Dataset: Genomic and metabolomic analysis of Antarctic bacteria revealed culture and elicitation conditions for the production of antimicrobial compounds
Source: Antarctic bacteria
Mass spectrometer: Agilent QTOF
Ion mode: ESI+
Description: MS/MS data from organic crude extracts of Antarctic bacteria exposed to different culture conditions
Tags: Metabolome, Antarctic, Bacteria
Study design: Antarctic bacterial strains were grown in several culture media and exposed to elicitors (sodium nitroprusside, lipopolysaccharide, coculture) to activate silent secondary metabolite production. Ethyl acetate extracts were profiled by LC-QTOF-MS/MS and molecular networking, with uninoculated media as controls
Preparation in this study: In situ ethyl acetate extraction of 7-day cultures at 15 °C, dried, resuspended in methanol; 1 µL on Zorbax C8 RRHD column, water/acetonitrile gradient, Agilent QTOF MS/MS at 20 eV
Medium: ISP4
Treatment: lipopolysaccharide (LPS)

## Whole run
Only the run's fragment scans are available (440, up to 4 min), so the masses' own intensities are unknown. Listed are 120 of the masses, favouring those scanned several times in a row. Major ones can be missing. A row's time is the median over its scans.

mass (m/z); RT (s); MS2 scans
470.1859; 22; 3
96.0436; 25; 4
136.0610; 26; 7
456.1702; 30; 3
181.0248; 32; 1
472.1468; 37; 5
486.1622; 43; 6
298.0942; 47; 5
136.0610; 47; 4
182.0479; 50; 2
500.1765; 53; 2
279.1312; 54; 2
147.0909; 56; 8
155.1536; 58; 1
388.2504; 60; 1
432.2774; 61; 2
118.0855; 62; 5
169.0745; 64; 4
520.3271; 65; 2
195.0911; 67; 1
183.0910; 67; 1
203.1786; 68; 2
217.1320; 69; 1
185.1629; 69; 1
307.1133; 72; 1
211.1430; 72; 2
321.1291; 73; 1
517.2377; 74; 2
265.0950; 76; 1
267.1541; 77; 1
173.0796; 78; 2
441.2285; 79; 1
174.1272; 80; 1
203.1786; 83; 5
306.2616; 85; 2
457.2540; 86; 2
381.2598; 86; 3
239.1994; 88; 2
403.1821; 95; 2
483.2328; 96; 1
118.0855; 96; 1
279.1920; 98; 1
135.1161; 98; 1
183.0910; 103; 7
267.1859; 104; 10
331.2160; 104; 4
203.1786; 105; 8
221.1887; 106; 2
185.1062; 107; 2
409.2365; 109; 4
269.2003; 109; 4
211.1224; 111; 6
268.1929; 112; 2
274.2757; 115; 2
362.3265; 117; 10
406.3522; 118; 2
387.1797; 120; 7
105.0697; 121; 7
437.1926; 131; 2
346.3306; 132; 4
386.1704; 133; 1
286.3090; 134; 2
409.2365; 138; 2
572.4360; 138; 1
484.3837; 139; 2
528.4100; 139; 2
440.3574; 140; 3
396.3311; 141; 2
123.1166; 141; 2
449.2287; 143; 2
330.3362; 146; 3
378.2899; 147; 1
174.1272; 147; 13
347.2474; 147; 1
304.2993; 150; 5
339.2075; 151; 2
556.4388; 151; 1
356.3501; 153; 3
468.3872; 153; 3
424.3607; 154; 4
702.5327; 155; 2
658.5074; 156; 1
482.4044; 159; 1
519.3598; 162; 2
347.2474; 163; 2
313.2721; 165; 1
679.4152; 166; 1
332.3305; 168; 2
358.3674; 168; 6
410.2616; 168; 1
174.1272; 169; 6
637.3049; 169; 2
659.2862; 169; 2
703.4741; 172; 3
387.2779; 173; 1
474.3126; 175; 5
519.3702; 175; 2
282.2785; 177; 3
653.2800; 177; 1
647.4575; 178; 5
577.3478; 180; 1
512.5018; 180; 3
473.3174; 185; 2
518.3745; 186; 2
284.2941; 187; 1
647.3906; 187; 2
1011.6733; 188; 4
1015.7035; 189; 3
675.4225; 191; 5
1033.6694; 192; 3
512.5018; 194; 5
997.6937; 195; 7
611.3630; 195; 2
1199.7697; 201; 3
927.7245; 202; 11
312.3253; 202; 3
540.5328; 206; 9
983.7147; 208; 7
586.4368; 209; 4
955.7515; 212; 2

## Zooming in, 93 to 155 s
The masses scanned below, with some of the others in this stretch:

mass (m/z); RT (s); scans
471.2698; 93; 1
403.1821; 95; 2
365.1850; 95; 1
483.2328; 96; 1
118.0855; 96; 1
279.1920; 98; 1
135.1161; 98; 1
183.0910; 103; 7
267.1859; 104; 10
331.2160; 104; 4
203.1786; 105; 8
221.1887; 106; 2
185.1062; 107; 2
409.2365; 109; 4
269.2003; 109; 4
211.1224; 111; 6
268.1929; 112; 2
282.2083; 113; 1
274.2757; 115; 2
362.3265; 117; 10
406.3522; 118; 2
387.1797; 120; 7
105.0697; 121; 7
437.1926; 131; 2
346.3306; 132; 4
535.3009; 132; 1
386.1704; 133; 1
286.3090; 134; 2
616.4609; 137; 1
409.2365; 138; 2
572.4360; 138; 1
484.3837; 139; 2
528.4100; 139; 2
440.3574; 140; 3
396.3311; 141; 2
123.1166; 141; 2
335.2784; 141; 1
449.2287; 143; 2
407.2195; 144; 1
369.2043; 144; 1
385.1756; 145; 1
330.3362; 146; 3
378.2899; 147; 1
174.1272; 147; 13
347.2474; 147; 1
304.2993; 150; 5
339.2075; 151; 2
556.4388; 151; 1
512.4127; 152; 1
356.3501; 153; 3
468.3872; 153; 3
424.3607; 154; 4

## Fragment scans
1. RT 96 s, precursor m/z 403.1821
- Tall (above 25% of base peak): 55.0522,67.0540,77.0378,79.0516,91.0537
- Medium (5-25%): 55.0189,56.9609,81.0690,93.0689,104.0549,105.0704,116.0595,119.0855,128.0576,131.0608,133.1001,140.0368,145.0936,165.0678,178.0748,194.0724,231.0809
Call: Fragments with one fitting formula: 119.0855 C9H11+, 105.0704 C8H9+, 55.0189 C3H3O+. No formula scored well. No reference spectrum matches.

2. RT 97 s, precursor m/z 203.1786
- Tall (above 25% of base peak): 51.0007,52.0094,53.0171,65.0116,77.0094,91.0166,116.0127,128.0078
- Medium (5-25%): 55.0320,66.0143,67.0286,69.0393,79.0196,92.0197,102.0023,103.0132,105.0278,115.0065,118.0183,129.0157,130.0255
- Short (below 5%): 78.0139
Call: Composition C15H23+; not identified further. A better scan would help confirm this. Much of the strong signal is not assigned to this ion.

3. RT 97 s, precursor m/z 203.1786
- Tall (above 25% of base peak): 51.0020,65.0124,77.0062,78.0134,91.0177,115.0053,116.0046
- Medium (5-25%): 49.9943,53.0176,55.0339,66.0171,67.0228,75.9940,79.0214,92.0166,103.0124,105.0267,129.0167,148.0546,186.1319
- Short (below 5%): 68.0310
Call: Composition C15H23+; not identified further. A better scan would help confirm this. Much of the strong signal is not assigned to this ion.

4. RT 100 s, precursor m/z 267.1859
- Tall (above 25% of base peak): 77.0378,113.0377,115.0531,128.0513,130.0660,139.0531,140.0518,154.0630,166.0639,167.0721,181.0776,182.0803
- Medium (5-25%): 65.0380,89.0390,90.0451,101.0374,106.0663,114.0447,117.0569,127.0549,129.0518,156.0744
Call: Reads as calcium adduct ion (CaC14H29NO+).

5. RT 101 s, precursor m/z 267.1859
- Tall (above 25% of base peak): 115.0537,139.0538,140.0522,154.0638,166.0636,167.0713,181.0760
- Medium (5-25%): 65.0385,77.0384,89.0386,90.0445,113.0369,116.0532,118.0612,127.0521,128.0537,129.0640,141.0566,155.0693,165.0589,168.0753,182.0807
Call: Reads as calcium adduct ion (CaC14H29NO+).

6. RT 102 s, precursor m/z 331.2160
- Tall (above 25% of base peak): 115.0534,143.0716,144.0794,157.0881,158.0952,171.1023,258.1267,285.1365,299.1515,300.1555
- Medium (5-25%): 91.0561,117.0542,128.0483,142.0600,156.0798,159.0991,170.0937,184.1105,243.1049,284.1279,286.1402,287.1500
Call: Best ion formula, uncertain: C23H27N2+.
Fragment ions: 115.0534 = C9H7+ | 128.0483 = C9H6N+ | 144.0794 = C10H10N+ | 156.0798 = C11H10N+ | 158.0952 = C11H12N+ | 184.1105 = C13H14N+ | 258.1267 = C19H16N+ (C4H11N lost)

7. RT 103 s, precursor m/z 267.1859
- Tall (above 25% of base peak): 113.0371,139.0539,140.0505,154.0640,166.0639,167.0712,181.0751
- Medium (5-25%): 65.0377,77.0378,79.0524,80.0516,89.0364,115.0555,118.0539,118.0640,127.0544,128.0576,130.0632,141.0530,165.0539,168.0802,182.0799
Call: Reads as calcium adduct ion (CaC14H29NO+).

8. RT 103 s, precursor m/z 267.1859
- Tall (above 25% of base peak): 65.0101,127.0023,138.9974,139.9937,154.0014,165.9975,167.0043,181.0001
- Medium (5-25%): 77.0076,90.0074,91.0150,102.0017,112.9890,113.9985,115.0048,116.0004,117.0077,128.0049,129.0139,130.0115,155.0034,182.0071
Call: Best ion formula, uncertain: C18H23N2+. A better scan would help confirm this. Much of the strong signal is not assigned to this ion.

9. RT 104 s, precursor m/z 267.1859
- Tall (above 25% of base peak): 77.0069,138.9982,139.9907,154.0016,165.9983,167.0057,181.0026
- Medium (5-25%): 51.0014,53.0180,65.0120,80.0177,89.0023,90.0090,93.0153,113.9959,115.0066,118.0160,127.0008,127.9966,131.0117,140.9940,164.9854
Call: Best ion formula, uncertain: C18H23N2+. A better scan would help confirm this. Much of the strong signal is not assigned to this ion.

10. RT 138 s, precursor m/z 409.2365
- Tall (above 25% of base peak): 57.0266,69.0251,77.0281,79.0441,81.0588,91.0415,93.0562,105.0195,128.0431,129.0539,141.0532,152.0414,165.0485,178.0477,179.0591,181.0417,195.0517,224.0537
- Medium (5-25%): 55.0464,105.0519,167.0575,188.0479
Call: No formula scored well. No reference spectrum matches.

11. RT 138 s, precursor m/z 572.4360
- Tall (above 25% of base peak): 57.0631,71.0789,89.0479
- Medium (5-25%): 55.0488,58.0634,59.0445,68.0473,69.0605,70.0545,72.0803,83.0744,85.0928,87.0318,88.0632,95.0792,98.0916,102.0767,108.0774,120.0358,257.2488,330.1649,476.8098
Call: Composition C28H62NO10+; not identified further. A better scan would help confirm this. Much of the strong signal is not assigned to this ion.

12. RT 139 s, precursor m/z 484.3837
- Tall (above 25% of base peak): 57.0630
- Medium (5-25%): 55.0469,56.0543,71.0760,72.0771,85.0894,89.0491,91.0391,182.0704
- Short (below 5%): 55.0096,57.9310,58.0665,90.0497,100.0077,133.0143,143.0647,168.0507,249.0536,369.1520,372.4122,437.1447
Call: Best ion formula, uncertain: C24H54NO8+. A better scan would help confirm this. Much of the strong signal is not assigned to this ion.

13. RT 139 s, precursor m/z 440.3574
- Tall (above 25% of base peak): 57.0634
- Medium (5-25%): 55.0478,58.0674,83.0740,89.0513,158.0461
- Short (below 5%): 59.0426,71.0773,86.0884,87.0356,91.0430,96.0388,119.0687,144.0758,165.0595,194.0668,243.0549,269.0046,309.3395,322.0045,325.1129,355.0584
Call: Best ion formula, uncertain: C22H50NO7+. A better scan would help confirm this. Much of the strong signal is not assigned to this ion.

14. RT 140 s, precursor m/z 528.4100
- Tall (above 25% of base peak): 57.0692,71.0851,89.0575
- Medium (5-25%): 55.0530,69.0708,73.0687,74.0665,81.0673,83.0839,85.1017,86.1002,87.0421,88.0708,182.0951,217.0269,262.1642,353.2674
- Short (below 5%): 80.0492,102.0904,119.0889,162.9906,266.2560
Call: [M+NH4]+ of C26H54O9; a weak lead is CCCCCCCCCCOCCOCCOCCOCCOCCOCCOCCOCCO or something close to it. Class: Organooxygen compounds.
Fragment ions: 55.0530 = C4H7+ | 57.0692 = C4H9+ | 69.0708 = C5H9+ | 71.0851 = C5H11+ | 83.0839 = C6H11+ | 85.1017 = C6H13+ | 182.0951 = C13H12N+ | 262.1642 = C12H24NO5+

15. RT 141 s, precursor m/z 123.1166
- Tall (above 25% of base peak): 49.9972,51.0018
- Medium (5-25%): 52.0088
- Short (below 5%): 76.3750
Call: Best ion formula, uncertain: C9H15+. Much of the strong signal is not assigned to this ion.

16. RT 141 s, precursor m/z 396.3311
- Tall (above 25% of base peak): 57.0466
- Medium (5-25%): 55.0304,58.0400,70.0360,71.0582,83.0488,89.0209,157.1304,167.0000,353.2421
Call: Best ion formula, uncertain: C20H46NO6+. A better scan would help confirm this. Much of the strong signal is not assigned to this ion.

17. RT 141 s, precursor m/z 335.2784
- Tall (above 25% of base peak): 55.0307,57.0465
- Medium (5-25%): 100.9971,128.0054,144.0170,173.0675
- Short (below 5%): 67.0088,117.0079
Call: Best ion formula, uncertain: C18H39O5+. A better scan would help confirm this. Much of the strong signal is not assigned to this ion.

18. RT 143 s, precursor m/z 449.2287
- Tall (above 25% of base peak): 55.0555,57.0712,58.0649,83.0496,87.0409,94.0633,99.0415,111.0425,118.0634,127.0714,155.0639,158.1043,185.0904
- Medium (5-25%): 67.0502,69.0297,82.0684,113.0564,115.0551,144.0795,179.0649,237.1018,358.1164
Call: Fragments with one fitting formula: 58.0649 C3H8N+, 57.0712 C4H9+, 55.0555 C4H7+. No formula scored well. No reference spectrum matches.

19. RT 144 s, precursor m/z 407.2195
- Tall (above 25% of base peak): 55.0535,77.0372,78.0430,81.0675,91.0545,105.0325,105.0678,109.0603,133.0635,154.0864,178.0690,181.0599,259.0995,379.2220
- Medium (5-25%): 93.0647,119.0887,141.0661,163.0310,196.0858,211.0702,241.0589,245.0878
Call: Precursor loses CO to 379.2220. Fragments with one fitting formula: 91.0545 C7H7+, 55.0535 C4H7+. Candidate ion formulas, none certain: C18H35N2O6S+ 0.17. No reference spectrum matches.

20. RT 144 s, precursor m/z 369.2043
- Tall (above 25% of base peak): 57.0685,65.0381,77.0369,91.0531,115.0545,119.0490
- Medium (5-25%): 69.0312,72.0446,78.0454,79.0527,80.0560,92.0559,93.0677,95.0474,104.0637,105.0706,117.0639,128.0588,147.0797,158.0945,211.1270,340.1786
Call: Fragments with one fitting formula: 117.0639 C4H9N2O2+, 115.0545 C9H7+, 72.0446 C3H6NO+, 57.0685 C4H9+. No formula scored well. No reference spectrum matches.

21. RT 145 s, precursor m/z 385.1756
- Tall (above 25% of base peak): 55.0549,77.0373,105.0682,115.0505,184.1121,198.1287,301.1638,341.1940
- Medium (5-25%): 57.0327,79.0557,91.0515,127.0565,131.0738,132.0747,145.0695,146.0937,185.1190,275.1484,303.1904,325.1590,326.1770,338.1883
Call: Best ion formula, uncertain: C21H25N2O5+.
Fragment ions: 55.0549 = C4H7+ | 57.0327 = C3H5O+ | 77.0373 = C6H5+ | 91.0515 = C2H7N2O2+ | 105.0682 = C8H9+ | 115.0505 = C4H7N2O2+ | 184.1121 = C13H14N+ | 198.1287 = C14H16N+ | 326.1770 = C20H24NO3+ (CHNO2 lost)

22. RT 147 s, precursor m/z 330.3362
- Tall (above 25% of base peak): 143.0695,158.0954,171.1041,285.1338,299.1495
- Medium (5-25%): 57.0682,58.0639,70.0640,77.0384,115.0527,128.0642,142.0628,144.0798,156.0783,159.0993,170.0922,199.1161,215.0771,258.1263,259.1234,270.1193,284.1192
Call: Best ion formula, uncertain: C20H44NO2+. Much of the strong signal is not assigned to this ion.

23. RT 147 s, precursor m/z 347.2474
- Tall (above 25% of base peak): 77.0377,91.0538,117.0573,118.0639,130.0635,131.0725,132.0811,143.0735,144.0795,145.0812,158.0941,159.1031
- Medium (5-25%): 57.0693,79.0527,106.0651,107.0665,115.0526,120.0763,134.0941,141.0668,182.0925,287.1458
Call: Best ion formula, uncertain: C24H31N2+.
Fragment ions: 57.0693 = C4H9+ | 77.0377 = C6H5+ | 79.0527 = C6H7+ | 91.0538 = C7H7+ | 106.0651 = C7H8N+ | 115.0526 = C9H7+ | 118.0639 = C8H8N+ | 130.0635 = C9H8N+ | 132.0811 = C9H10N+ | 144.0795 = C10H10N+
Possible structures for C24H30N2 [M+H]+ (probability): CC1=CC(C)(C)Nc2ccc(C3(C)CC(C)(C)Nc4ccccc43)cc21 (0.16) | not listed (0.84)

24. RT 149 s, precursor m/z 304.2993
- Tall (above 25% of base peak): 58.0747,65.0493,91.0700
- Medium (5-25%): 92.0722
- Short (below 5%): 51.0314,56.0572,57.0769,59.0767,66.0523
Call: Composition C21H38N+; not identified further. Much of the strong signal is not assigned to this ion.

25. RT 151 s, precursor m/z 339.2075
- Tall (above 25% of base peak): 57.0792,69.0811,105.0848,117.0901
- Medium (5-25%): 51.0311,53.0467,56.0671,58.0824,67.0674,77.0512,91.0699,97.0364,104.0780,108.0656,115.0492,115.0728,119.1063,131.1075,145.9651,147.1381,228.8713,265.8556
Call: Best ion formula, uncertain: C21H27N2O2+. A better scan would help confirm this. Much of the strong signal is not assigned to this ion.

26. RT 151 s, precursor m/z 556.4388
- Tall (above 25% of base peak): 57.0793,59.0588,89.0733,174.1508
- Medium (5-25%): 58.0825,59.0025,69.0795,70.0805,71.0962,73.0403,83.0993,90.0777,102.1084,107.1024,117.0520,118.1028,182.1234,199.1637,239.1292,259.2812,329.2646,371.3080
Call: Best ion formula, uncertain: C28H62NO9+. A better scan would help confirm this. Much of the strong signal is not assigned to this ion.

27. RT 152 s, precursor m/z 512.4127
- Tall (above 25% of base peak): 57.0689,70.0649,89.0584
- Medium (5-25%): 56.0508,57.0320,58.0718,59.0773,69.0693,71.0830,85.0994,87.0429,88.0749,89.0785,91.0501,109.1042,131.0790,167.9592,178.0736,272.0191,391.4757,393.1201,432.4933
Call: Best ion formula, uncertain: C26H58NO8+. Class: Organooxygen compounds. A better scan would help confirm this.
Fragment ions: 57.0320 = C3H5O+ | 57.0689 = C4H9+ | 69.0693 = C5H9+ | 85.0994 = C6H13+ | 87.0429 = C4H7O2+ | 89.0584 = C4H9O2+

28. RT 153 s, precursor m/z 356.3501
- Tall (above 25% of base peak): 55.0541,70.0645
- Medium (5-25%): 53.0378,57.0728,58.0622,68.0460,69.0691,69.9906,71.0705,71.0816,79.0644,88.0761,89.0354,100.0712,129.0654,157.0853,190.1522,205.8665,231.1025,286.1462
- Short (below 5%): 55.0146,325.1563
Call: Best ion formula, uncertain: C22H46NO2+. A better scan would help confirm this.
Fragment ions: 53.0378 = C4H5+ | 55.0541 = C4H7+ | 69.0691 = C5H9+ | 70.0645 = C4H8N+ | 88.0761 = C4H10NO+

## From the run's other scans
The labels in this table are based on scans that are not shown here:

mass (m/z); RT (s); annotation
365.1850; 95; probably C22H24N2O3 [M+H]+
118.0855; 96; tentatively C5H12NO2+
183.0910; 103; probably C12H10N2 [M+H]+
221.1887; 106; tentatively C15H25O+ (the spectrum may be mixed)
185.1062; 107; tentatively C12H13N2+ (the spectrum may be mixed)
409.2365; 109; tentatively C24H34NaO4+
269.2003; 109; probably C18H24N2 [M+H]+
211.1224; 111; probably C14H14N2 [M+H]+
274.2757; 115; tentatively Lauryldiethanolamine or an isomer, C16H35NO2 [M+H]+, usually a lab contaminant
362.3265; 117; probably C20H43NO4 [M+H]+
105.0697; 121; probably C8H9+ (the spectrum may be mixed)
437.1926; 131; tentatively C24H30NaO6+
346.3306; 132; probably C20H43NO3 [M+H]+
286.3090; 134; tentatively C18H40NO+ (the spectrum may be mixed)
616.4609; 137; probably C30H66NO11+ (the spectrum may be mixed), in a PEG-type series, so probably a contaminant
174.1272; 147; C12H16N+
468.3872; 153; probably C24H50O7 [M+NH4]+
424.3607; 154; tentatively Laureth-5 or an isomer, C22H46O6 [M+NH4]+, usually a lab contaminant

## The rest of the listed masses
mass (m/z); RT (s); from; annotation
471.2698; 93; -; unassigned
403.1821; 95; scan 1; unassigned
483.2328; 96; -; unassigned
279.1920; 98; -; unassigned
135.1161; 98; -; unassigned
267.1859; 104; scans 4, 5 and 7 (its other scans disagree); probably a calcium adduct ion
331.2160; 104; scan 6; tentatively C23H27N2+
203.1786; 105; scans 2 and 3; probably C15H23+ (the spectrum may be mixed)
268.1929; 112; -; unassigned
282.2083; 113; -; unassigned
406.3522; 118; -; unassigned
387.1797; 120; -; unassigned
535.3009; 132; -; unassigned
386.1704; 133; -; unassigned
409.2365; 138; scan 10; unassigned
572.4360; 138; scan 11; probably C28H62NO10+ (the spectrum may be mixed), in a PEG-type series, so probably a contaminant
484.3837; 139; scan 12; tentatively C24H54NO8+ (the spectrum may be mixed), in a PEG-type series, so probably a contaminant
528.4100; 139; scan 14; tentatively CCCCCCCCCCOCCOCCOCCOCCOCCOCCOCCOCCO or an isomer, C26H54O9 [M+NH4]+, usually a lab contaminant
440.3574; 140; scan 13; tentatively C22H50NO7+ (the spectrum may be mixed), in a PEG-type series, so probably a contaminant
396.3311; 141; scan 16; tentatively C20H46NO6+ (the spectrum may be mixed), in a PEG-type series, so probably a contaminant
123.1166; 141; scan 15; tentatively C9H15+ (the spectrum may be mixed)
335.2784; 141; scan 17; tentatively C18H39O5+ (the spectrum may be mixed)
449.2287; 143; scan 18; unassigned
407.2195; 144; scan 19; unassigned
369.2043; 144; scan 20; unassigned
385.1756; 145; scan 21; tentatively C21H25N2O5+
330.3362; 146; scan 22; tentatively C20H44NO2+ (the spectrum may be mixed)
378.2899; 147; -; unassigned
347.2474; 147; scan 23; tentatively C24H31N2+
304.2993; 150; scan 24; probably C21H38N+ (the spectrum may be mixed)
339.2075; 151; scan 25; tentatively C21H27N2O2+ (the spectrum may be mixed)
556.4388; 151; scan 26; tentatively C28H62NO9+ (the spectrum may be mixed)
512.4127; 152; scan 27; tentatively C26H58NO8+
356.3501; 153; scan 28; tentatively C22H46NO2+